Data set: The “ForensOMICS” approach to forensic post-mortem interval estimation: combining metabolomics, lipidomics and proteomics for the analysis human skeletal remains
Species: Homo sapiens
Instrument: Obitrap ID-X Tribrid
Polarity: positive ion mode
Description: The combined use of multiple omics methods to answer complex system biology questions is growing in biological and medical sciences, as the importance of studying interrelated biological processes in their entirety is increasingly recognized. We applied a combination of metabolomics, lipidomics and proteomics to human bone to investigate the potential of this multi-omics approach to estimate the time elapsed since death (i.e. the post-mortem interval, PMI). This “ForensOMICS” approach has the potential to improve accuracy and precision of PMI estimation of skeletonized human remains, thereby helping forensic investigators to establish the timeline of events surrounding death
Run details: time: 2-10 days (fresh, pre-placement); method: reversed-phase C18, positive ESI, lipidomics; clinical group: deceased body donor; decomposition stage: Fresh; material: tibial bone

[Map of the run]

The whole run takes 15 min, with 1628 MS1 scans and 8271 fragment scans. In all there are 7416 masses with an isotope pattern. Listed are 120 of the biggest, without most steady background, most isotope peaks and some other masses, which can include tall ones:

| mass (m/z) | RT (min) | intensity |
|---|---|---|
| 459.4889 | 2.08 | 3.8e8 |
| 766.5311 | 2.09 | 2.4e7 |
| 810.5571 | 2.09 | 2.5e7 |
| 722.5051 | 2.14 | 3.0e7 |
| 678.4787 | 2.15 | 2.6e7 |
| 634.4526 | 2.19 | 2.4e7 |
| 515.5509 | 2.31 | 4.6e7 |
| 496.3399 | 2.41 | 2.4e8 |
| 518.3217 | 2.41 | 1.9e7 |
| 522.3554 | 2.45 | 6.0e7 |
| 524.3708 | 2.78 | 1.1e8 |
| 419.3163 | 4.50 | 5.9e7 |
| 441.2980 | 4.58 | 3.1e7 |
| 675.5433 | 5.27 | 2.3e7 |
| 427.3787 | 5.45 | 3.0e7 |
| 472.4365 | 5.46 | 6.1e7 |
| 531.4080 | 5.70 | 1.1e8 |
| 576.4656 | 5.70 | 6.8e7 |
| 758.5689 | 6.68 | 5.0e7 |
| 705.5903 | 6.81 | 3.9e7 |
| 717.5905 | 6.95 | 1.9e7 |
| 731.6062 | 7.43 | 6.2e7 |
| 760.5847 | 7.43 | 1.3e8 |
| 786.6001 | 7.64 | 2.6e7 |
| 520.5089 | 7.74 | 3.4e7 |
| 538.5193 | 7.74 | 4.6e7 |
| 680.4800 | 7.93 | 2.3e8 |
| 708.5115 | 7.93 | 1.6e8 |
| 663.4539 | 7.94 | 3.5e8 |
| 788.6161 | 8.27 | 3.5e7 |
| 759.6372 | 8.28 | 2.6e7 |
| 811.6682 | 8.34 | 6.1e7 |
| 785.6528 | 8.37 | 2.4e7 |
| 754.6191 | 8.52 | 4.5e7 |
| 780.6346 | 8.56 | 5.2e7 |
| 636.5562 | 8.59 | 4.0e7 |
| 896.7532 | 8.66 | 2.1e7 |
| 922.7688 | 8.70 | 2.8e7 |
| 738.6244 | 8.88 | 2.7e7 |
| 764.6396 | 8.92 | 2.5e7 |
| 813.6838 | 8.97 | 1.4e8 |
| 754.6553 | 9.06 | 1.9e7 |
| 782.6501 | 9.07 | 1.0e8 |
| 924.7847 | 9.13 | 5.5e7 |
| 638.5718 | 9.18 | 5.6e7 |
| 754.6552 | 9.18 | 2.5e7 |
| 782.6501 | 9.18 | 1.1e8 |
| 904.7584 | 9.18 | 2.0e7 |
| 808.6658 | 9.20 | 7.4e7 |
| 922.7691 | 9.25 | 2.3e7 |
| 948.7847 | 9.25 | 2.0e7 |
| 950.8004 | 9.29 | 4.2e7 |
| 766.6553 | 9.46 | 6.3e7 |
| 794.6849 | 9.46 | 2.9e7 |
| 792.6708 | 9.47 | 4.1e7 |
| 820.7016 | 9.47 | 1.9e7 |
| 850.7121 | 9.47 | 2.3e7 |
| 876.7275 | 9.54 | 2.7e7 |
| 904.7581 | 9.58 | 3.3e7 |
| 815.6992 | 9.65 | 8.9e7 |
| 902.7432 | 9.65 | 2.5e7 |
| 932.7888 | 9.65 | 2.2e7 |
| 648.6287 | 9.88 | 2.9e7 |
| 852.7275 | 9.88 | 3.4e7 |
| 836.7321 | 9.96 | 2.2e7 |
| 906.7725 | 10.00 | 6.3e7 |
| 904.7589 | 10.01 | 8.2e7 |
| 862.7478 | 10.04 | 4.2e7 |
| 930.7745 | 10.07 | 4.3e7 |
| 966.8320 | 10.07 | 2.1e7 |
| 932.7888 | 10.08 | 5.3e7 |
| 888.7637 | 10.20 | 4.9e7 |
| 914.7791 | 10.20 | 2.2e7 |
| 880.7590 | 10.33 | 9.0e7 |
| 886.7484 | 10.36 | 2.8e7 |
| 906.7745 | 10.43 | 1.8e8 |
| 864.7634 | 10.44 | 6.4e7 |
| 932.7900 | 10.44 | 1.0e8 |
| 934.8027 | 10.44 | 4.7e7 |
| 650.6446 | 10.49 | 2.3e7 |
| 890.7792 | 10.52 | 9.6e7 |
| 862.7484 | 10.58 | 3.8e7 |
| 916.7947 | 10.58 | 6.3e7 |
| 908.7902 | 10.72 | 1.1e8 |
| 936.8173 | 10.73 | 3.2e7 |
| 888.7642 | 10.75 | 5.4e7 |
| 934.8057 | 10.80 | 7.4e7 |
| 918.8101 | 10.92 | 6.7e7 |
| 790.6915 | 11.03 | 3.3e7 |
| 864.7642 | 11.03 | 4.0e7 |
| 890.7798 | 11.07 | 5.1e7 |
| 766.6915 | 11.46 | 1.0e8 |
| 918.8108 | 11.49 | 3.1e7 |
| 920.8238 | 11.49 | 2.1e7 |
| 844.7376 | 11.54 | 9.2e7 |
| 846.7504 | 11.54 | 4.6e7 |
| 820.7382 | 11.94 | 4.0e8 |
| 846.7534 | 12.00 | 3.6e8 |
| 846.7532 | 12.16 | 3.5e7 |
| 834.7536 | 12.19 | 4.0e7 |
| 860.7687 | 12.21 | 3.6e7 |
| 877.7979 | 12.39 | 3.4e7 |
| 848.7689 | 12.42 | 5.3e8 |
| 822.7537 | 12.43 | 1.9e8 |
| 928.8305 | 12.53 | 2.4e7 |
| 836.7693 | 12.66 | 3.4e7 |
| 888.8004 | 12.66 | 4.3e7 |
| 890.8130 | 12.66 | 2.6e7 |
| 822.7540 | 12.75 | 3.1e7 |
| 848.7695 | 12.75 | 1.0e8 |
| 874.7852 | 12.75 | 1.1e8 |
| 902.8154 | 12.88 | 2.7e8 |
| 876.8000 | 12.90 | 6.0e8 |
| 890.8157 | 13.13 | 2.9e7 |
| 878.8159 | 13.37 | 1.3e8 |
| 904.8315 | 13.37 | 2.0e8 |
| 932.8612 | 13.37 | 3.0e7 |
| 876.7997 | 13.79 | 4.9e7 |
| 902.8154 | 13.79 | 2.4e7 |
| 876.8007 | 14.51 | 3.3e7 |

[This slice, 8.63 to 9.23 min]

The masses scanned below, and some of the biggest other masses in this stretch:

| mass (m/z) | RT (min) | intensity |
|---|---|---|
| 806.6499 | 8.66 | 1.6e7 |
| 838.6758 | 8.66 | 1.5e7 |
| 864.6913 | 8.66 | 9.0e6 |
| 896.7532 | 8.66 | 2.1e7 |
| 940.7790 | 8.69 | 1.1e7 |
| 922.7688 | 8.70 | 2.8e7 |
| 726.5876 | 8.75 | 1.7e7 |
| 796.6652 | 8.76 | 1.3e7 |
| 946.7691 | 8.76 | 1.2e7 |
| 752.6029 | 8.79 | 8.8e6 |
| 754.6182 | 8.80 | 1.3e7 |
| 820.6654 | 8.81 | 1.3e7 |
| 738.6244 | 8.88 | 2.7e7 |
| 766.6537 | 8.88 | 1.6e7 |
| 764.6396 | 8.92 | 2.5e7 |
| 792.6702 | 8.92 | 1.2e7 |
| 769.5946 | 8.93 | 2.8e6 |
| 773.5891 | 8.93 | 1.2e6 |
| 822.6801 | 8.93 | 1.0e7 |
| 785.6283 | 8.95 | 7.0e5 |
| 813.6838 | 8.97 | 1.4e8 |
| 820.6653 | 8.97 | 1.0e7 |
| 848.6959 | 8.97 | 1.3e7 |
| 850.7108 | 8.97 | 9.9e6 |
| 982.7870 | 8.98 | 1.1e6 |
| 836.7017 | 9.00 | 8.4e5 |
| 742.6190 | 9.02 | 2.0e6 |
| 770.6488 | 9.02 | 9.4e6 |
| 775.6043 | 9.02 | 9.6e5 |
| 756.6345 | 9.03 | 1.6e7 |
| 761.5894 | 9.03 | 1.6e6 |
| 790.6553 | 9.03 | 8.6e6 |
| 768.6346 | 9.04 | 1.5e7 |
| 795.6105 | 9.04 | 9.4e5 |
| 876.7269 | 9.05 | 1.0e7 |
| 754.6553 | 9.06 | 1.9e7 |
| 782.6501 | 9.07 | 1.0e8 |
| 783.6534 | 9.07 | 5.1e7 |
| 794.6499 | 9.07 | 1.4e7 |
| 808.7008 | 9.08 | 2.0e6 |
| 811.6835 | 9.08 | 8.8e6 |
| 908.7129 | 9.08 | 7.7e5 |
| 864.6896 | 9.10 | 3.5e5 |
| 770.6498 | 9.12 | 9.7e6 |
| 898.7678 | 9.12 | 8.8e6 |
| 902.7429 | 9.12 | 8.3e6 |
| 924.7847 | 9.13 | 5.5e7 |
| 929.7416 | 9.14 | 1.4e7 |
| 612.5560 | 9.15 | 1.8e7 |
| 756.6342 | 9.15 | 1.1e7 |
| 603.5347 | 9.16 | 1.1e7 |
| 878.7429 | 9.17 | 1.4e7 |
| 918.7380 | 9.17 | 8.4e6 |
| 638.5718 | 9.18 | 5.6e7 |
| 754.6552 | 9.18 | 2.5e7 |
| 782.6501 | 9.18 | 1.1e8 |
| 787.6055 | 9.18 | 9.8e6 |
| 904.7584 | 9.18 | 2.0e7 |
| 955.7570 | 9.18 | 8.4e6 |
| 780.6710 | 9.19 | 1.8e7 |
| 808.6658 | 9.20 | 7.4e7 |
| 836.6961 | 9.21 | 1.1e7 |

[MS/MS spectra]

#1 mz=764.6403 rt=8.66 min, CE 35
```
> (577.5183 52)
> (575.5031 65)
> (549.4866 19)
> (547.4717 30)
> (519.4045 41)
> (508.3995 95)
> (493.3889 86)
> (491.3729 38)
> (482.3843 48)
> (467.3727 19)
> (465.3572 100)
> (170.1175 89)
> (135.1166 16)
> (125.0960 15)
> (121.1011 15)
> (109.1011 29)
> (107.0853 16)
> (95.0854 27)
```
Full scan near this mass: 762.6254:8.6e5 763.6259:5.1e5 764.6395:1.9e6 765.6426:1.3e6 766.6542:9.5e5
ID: Ion formula probably C46H86NO7+. Confidence 0.72.
Assigned peaks:
  95.0854 = C7H11+
  107.0853 = C8H11+
  109.1011 = C8H13+
  121.1011 = C9H13+
  125.0960 = C8H13O+
  135.1166 = C10H15+
  170.1175 = C9H16NO2+
  465.3572 = C28H49O5+
  467.3727 = C28H51O5+
  482.3843 = C28H52NO5+
  491.3729 = C30H51O5+
  493.3889 = C30H53O5+
  508.3995 = C30H54NO5+
  519.4045 = C32H55O5+
  547.4717 = C35H63O4+
  549.4866 = C35H65O4+
  575.5031 = C37H67O4+
  577.5183 = C37H69O4+

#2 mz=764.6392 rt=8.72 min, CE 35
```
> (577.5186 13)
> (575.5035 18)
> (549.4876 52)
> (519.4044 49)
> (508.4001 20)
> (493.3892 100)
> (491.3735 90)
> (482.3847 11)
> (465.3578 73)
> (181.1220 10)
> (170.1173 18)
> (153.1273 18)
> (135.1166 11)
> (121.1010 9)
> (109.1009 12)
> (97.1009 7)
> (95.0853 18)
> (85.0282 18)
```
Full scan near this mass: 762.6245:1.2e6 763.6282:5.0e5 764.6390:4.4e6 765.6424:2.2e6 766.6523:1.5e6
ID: Ion formula probably C46H86NO7+. Confidence 0.72.
Assigned peaks:
  85.0282 = C4H5O2+
  95.0853 = C7H11+
  97.1009 = C7H13+
  109.1009 = C8H13+
  121.1010 = C9H13+
  135.1166 = C10H15+
  153.1273 = C10H17O+
  170.1173 = C9H16NO2+
  181.1220 = C11H17O2+
  465.3578 = C28H49O5+
  482.3847 = C28H52NO5+
  491.3735 = C30H51O5+
  493.3892 = C30H53O5+
  508.4001 = C30H54NO5+
  519.4044 = C32H55O5+
  549.4876 = C35H65O4+
  575.5035 = C37H67O4+
  577.5186 = C37H69O4+

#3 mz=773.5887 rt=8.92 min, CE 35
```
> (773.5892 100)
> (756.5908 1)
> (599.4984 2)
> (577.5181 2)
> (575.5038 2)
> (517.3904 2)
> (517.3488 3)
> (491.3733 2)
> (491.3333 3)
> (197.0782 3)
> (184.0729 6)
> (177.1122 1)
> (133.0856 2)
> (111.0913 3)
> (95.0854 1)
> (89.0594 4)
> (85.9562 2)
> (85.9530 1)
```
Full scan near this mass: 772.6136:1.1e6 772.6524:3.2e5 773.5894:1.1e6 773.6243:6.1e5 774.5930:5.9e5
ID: Low-mass fragments fit 111.0913 C6H11N2+, 95.0854 C7H11+, 89.0594 C4H9O2+.

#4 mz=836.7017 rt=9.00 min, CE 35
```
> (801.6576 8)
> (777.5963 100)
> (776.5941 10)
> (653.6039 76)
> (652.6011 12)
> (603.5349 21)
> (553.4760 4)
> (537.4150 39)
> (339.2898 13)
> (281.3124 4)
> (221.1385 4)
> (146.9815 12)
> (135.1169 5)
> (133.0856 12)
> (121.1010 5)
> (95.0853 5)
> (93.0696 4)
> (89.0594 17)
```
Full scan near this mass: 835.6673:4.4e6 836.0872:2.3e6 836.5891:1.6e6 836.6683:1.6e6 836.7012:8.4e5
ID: Low-mass fragments fit 135.1169 C10H15+, 121.1010 C9H13+, 95.0853 C7H11+, 89.0594 C4H9O2+. The spectrum may be mixed.

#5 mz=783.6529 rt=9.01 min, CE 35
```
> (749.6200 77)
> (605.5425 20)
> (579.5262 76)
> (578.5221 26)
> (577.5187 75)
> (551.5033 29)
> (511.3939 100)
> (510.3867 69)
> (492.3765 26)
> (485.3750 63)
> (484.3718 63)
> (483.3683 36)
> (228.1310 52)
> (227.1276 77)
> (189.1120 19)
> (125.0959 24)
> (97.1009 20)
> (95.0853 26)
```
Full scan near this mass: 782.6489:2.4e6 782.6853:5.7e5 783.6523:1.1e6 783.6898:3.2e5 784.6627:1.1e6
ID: The ion is C46H88NO8+. What was isolated is the M+1 isotope of that ion.

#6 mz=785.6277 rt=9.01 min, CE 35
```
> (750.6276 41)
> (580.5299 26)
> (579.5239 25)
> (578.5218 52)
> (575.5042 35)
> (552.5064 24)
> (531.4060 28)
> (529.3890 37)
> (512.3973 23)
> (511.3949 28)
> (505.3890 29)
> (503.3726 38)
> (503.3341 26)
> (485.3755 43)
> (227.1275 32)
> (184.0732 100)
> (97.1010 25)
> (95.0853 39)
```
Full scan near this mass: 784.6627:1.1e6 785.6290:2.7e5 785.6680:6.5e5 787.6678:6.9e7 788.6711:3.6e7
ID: Low-mass fragments fit 97.1010 C7H13+, 95.0853 C7H11+. The spectrum may be mixed.

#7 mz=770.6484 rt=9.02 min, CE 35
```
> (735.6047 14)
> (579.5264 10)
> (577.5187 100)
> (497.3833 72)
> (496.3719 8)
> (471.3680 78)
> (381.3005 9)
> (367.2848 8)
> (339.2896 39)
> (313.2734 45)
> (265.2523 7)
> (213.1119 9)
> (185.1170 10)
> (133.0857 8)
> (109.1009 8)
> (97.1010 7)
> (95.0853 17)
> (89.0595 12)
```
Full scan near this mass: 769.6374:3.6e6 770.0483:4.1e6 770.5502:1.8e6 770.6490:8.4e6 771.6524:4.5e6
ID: Ion formula probably C45H88NO8+.
Assigned peaks:
  95.0853 = C7H11+
  97.1010 = C7H13+
  109.1009 = C8H13+
  185.1170 = C10H17O3+
  213.1119 = C11H17O4+
  265.2523 = C18H33O+
  313.2734 = C19H37O3+
  339.2896 = C21H39O3+
  367.2848 = C22H39O4+
  381.3005 = C23H41O4+
  471.3680 = C27H51O6+
  497.3833 = C29H53O6+
  577.5187 = C37H69O4+

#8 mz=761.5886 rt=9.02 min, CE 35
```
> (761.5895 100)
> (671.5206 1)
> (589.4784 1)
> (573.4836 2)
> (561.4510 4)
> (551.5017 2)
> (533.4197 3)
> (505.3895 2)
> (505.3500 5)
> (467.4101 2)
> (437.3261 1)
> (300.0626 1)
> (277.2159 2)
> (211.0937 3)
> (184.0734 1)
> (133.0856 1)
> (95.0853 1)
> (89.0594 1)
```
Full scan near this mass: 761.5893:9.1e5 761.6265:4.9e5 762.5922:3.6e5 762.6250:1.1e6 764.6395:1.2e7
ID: Ion formula probably C44H82NaO8+.
Assigned peaks:
  95.0853 = C7H11+
  211.0937 = C9H16NaO4+
  277.2159 = C18H29O2+
  437.3261 = C26H45O5+
  467.4101 = C29H55O4+
  505.3500 = C28H50NaO6+
  505.3895 = C31H53O5+
  533.4197 = C33H57O5+
  561.4510 = C35H61O5+
  573.4836 = C35H66NaO4+
  589.4784 = C35H66NaO5+
  761.5895 = precursor

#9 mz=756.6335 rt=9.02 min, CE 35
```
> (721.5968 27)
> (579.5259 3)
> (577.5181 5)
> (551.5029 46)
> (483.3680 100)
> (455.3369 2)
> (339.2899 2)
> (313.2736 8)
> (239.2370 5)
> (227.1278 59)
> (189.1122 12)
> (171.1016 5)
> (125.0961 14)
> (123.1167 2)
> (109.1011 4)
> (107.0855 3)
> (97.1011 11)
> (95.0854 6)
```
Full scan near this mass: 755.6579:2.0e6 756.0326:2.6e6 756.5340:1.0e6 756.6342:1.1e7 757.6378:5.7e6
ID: Ion formula probably C44H86NO8+.
Assigned peaks:
  95.0854 = C7H11+
  97.1011 = C7H13+
  109.1011 = C8H13+
  125.0961 = C8H13O+
  171.1016 = C9H15O3+
  189.1122 = C9H17O4+
  227.1278 = C12H19O4+
  239.2370 = C16H31O+
  313.2736 = C19H37O3+
  483.3680 = C28H51O6+
  551.5029 = C35H67O4+
  577.5181 = C37H69O4+
  721.5968 = C44H81O7+

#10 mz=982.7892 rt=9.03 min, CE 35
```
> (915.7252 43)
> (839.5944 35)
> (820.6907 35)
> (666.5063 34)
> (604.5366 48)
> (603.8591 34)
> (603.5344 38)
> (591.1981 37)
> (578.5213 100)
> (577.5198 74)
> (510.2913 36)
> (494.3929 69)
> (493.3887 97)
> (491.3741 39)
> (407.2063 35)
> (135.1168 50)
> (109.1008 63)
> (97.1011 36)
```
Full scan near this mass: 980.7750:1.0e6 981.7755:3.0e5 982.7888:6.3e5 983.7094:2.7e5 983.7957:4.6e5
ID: Low-mass fragments fit 135.1168 C10H15+, 109.1008 C8H13+, 97.1011 C7H13+.

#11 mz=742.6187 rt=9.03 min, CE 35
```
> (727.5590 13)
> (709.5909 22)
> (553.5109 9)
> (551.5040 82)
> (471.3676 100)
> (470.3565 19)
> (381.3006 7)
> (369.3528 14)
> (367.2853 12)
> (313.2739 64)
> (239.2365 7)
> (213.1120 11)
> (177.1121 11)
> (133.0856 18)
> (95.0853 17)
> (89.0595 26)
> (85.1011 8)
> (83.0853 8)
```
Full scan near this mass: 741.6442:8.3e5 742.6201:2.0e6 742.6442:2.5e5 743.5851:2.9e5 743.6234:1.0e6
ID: C43H84NO8+; most likely C43H80O8 as [M+NH4]+. No structure assigned. Confidence 0.86.
Assigned peaks:
  83.0853 = C6H11+
  85.1011 = C6H13+
  95.0853 = C7H11+
  213.1120 = C11H17O4+
  239.2365 = C16H31O+
  313.2739 = C19H37O3+
  367.2853 = C25H37NO+•
  381.3006 = C23H41O4+
  471.3676 = C27H51O6+
  551.5040 = C35H67O4+

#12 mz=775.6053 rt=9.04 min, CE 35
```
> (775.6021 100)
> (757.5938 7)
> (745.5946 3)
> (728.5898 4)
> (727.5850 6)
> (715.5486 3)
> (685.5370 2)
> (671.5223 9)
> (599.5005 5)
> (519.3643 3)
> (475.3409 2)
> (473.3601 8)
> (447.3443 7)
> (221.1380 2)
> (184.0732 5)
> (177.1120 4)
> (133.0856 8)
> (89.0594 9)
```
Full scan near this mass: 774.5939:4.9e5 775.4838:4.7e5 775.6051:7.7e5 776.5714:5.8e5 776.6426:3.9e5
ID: Losses from the precursor: H2O to 757.5938, CH2O to 745.5946. Low-mass fragments fit 89.0594 C4H9O2+.

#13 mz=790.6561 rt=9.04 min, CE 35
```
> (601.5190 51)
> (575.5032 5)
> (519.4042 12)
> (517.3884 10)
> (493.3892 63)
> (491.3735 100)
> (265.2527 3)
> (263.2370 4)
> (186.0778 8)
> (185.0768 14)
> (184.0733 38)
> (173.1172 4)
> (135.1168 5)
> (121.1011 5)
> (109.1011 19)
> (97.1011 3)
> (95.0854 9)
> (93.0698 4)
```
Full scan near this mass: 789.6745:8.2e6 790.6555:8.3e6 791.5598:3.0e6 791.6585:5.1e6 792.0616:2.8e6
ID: Low-mass fragments fit 135.1168 C10H15+, 109.1011 C8H13+, 95.0854 C7H11+.

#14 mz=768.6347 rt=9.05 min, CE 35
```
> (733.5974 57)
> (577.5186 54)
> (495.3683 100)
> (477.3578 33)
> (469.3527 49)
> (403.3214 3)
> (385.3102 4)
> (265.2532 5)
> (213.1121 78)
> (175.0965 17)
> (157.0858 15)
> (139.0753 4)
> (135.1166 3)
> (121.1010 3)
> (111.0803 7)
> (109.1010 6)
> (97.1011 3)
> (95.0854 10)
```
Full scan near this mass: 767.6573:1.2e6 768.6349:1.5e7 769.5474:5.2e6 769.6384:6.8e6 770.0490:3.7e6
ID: Ion formula probably C45H86NO8+.
Assigned peaks:
  95.0854 = C7H11+
  109.1010 = C8H13+
  111.0803 = C7H11O+
  139.0753 = C8H11O2+
  157.0858 = C8H13O3+
  175.0965 = C8H15O4+
  213.1121 = C11H17O4+
  265.2532 = C18H33O+
  385.3102 = C26H41O2+
  469.3527 = C27H49O6+
  495.3683 = C29H51O6+
  577.5186 = C37H69O4+
  733.5974 = C45H81O7+

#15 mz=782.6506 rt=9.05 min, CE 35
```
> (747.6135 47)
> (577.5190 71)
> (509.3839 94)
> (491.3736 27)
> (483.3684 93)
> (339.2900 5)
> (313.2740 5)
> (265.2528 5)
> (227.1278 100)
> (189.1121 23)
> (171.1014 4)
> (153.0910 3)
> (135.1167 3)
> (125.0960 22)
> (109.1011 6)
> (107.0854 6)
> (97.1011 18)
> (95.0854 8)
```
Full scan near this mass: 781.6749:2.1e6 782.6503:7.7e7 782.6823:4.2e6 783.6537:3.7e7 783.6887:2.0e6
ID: Ion formula probably C46H88NO8+.
Assigned peaks:
  95.0854 = C7H11+
  97.1011 = C7H13+
  107.0854 = C8H11+
  109.1011 = C8H13+
  125.0960 = C8H13O+
  171.1014 = C9H15O3+
  189.1121 = C9H17O4+
  227.1278 = C12H19O4+
  265.2528 = C18H33O+
  313.2740 = C19H37O3+
  339.2900 = C21H39O3+
  483.3684 = C28H51O6+
  509.3839 = C30H53O6+
  577.5190 = C37H69O4+
  747.6135 = C46H83O7+

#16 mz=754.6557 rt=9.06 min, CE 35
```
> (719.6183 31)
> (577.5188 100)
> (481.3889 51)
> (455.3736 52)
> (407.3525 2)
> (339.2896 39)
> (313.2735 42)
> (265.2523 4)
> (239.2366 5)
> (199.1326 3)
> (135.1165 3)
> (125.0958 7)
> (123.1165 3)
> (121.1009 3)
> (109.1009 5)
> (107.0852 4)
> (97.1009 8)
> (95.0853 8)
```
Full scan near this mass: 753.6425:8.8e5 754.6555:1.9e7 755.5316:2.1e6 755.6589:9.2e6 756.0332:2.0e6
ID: Ion formula probably C45H88NO7+.
Assigned peaks:
  95.0853 = C7H11+
  97.1009 = C7H13+
  109.1009 = C8H13+
  125.0958 = C8H13O+
  239.2366 = C16H31O+
  313.2735 = C19H37O3+
  339.2896 = C21H39O3+
  455.3736 = C27H51O5+
  481.3889 = C29H53O5+
  577.5188 = C37H69O4+
  719.6183 = C45H83O6+

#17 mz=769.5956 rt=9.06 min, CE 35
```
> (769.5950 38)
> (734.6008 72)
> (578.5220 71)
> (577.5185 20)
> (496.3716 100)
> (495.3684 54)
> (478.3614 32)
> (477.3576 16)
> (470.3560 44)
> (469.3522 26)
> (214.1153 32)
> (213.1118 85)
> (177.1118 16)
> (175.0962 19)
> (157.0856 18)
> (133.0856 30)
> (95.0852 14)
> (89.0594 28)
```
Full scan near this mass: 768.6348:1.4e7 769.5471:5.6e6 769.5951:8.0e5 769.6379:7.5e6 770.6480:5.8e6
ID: Ion formula probably C46H82NaO7+. The spectrum may be mixed.
Assigned peaks:
  95.0852 = C7H11+
  157.0856 = C8H13O3+
  175.0962 = C8H15O4+
  213.1118 = C11H17O4+
  469.3522 = C27H49O6+
  477.3576 = C29H49O5+
  495.3684 = C29H51O6+
  577.5185 = C37H69O4+
  769.5950 = precursor

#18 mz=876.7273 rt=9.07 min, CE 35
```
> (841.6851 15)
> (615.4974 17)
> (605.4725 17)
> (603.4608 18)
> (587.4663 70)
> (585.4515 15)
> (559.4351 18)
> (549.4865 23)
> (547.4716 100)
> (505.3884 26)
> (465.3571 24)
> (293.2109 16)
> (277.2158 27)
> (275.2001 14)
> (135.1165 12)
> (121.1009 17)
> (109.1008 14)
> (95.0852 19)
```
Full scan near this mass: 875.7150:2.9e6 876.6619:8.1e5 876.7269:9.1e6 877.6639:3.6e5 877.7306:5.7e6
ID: Ion formula probably C53H98NO8+.
Assigned peaks:
  95.0852 = C7H11+
  109.1008 = C8H13+
  121.1009 = C9H13+
  135.1165 = C10H15+
  275.2001 = C18H27O2+
  277.2158 = C18H29O2+
  293.2109 = C18H29O3+
  465.3571 = C28H49O5+
  505.3884 = C31H53O5+
  547.4716 = C35H63O4+
  549.4865 = C35H65O4+
  559.4351 = C35H59O5+
  587.4663 = C37H63O5+
  603.4608 = C37H63O6+
  615.4974 = C39H67O5+

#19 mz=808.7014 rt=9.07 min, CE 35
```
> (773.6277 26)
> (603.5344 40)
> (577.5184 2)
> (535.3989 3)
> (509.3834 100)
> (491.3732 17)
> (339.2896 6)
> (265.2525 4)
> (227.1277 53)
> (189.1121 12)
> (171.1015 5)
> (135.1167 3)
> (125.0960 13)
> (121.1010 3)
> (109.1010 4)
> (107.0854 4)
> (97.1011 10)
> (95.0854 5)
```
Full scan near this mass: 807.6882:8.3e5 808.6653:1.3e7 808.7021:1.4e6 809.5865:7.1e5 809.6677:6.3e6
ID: Ion formula probably C49H94NO7+. The spectrum may be mixed.
Assigned peaks:
  95.0854 = C7H11+
  97.1011 = C7H13+
  107.0854 = C8H11+
  109.1010 = C8H13+
  125.0960 = C8H13O+
  171.1015 = C9H15O3+
  189.1121 = C9H17O4+
  227.1277 = C12H19O4+
  265.2525 = C18H33O+
  339.2896 = C21H39O3+
  509.3834 = C30H53O6+
  603.5344 = C39H71O4+

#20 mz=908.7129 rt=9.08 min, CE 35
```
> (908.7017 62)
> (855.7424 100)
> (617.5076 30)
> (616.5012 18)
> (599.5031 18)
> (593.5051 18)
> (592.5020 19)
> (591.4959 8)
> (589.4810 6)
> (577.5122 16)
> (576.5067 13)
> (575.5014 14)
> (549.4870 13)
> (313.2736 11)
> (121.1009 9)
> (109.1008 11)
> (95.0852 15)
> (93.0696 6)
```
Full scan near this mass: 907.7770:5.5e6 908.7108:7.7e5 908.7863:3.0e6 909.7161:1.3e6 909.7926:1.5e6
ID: Low-mass fragments fit 121.1009 C9H13+, 109.1008 C8H13+, 95.0852 C7H11+, 93.0696 C7H9+. The spectrum may be mixed.

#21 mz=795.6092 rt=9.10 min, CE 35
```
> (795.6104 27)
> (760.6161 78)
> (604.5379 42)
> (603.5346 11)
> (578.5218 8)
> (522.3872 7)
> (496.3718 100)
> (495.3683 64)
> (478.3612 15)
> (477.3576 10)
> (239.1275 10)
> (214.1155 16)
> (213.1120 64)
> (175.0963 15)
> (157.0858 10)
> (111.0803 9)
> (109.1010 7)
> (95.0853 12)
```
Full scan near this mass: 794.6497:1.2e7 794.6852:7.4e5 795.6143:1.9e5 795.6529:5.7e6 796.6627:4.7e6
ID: Ion formula probably C48H84NaO7+. The spectrum may be mixed.
Assigned peaks:
  95.0853 = C7H11+
  109.1010 = C8H13+
  111.0803 = C7H11O+
  157.0858 = C8H13O3+
  175.0963 = C8H15O4+
  213.1120 = C11H17O4+
  239.1275 = C13H19O4+
  477.3576 = C29H49O5+
  495.3683 = C29H51O6+
  603.5346 = C39H71O4+
  795.6104 = precursor

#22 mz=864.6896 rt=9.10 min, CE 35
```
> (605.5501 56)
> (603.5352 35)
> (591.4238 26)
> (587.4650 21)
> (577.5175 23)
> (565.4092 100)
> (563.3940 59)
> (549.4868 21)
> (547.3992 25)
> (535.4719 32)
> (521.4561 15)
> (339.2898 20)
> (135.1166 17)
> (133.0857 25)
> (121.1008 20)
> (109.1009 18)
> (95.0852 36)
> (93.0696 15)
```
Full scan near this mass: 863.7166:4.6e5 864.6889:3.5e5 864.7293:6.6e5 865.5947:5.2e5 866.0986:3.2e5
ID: Low-mass fragments fit 135.1166 C10H15+, 121.1008 C9H13+, 109.1009 C8H13+, 95.0852 C7H11+, 93.0696 C7H9+. The spectrum may be mixed.

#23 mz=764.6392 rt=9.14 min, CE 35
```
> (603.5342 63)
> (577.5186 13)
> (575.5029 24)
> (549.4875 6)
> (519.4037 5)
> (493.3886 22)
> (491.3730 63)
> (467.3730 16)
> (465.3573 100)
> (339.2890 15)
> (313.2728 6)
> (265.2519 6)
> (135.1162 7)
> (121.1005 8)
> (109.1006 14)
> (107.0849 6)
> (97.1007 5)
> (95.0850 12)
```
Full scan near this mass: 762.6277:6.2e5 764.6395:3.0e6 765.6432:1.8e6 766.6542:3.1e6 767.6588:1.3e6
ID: Ion formula probably C46H86NO7+.
Assigned peaks:
  95.0850 = C7H11+
  97.1007 = C7H13+
  107.0849 = C8H11+
  109.1006 = C8H13+
  121.1005 = C9H13+
  135.1162 = C10H15+
  265.2519 = C18H33O+
  313.2728 = C19H37O3+
  339.2890 = C21H39O3+
  465.3573 = C28H49O5+
  467.3730 = C28H51O5+
  491.3730 = C30H51O5+
  493.3886 = C30H53O5+
  519.4037 = C32H55O5+
  549.4875 = C35H65O4+
  575.5029 = C37H67O4+
  577.5186 = C37H69O4+
  603.5342 = C39H71O4+

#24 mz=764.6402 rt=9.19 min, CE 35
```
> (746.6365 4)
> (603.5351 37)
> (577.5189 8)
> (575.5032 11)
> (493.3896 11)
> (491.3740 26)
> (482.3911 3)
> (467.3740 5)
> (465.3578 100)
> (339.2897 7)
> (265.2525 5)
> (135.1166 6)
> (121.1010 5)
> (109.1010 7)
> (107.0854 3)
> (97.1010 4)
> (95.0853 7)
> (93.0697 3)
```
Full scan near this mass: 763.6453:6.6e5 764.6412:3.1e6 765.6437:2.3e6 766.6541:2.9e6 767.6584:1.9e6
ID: Ion formula probably C46H86NO7+.
Assigned peaks:
  95.0853 = C7H11+
  109.1010 = C8H13+
  121.1010 = C9H13+
  135.1166 = C10H15+
  265.2525 = C18H33O+
  339.2897 = C21H39O3+
  465.3578 = C28H49O5+
  467.3740 = C28H51O5+
  491.3740 = C30H51O5+
  493.3896 = C30H53O5+
  575.5032 = C37H67O4+
  577.5189 = C37H69O4+
  603.5351 = C39H71O4+

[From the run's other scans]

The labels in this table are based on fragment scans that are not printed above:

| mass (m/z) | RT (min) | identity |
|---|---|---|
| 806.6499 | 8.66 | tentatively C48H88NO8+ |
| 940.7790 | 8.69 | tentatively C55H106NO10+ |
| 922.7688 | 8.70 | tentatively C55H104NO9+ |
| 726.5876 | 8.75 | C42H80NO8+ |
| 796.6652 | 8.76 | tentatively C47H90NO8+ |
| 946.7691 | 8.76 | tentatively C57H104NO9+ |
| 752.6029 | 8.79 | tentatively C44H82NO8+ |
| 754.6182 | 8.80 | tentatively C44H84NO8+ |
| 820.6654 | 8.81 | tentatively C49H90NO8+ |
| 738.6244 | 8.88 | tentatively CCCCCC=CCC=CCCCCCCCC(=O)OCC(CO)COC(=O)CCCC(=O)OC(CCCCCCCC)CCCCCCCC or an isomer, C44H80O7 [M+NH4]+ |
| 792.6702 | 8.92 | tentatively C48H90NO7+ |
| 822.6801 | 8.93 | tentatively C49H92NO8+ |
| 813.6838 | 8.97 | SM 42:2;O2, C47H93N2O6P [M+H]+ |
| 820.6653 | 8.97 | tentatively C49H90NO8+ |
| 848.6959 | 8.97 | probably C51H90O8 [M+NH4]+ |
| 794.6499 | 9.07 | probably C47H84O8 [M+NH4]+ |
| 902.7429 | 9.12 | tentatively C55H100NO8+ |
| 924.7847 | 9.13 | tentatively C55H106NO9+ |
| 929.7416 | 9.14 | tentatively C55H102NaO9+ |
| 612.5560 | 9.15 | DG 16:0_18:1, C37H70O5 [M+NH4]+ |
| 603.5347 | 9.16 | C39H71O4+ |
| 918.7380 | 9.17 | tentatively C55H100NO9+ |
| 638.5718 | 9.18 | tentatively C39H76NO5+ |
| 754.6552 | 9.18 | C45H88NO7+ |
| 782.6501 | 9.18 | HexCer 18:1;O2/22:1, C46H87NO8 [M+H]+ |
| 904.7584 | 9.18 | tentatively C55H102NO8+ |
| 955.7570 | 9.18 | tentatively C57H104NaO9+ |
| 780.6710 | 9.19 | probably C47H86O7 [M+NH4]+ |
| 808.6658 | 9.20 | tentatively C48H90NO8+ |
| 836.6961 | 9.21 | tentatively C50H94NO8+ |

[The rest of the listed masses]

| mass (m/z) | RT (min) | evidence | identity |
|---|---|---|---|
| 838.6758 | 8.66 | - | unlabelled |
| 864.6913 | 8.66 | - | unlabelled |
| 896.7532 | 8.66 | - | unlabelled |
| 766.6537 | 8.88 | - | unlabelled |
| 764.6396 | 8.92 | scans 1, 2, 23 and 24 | tentatively C46H86NO7+ |
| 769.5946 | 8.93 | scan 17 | tentatively C46H82NaO7+ (the spectrum may be mixed) |
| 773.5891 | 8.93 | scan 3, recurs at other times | unlabelled (perhaps background, or a peak's tail) |
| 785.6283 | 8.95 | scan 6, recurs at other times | unlabelled (perhaps background, or a peak's tail) |
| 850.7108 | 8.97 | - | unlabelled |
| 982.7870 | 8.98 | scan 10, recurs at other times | unlabelled (perhaps background, or a peak's tail) |
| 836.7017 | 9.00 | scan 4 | unlabelled |
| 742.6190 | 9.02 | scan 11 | probably C43H80O8 [M+NH4]+ |
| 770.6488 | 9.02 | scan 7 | tentatively C45H88NO8+ |
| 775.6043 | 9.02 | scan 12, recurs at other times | unlabelled (perhaps background, or a peak's tail) |
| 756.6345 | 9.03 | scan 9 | tentatively C44H86NO8+ |
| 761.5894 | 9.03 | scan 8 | tentatively C44H82NaO8+ |
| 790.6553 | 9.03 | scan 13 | unlabelled |
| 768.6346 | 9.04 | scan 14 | tentatively C45H86NO8+ |
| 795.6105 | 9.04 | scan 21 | tentatively C48H84NaO7+ (the spectrum may be mixed) |
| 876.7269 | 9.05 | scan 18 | tentatively C53H98NO8+ |
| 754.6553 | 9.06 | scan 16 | tentatively C45H88NO7+ |
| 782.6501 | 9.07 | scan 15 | tentatively C46H88NO8+ |
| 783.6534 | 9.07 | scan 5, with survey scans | probably an isotope peak of 782.6501 |
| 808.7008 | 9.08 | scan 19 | tentatively C49H94NO7+ (the spectrum may be mixed) |
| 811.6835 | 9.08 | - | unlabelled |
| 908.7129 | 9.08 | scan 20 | unlabelled |
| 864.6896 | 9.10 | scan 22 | unlabelled |
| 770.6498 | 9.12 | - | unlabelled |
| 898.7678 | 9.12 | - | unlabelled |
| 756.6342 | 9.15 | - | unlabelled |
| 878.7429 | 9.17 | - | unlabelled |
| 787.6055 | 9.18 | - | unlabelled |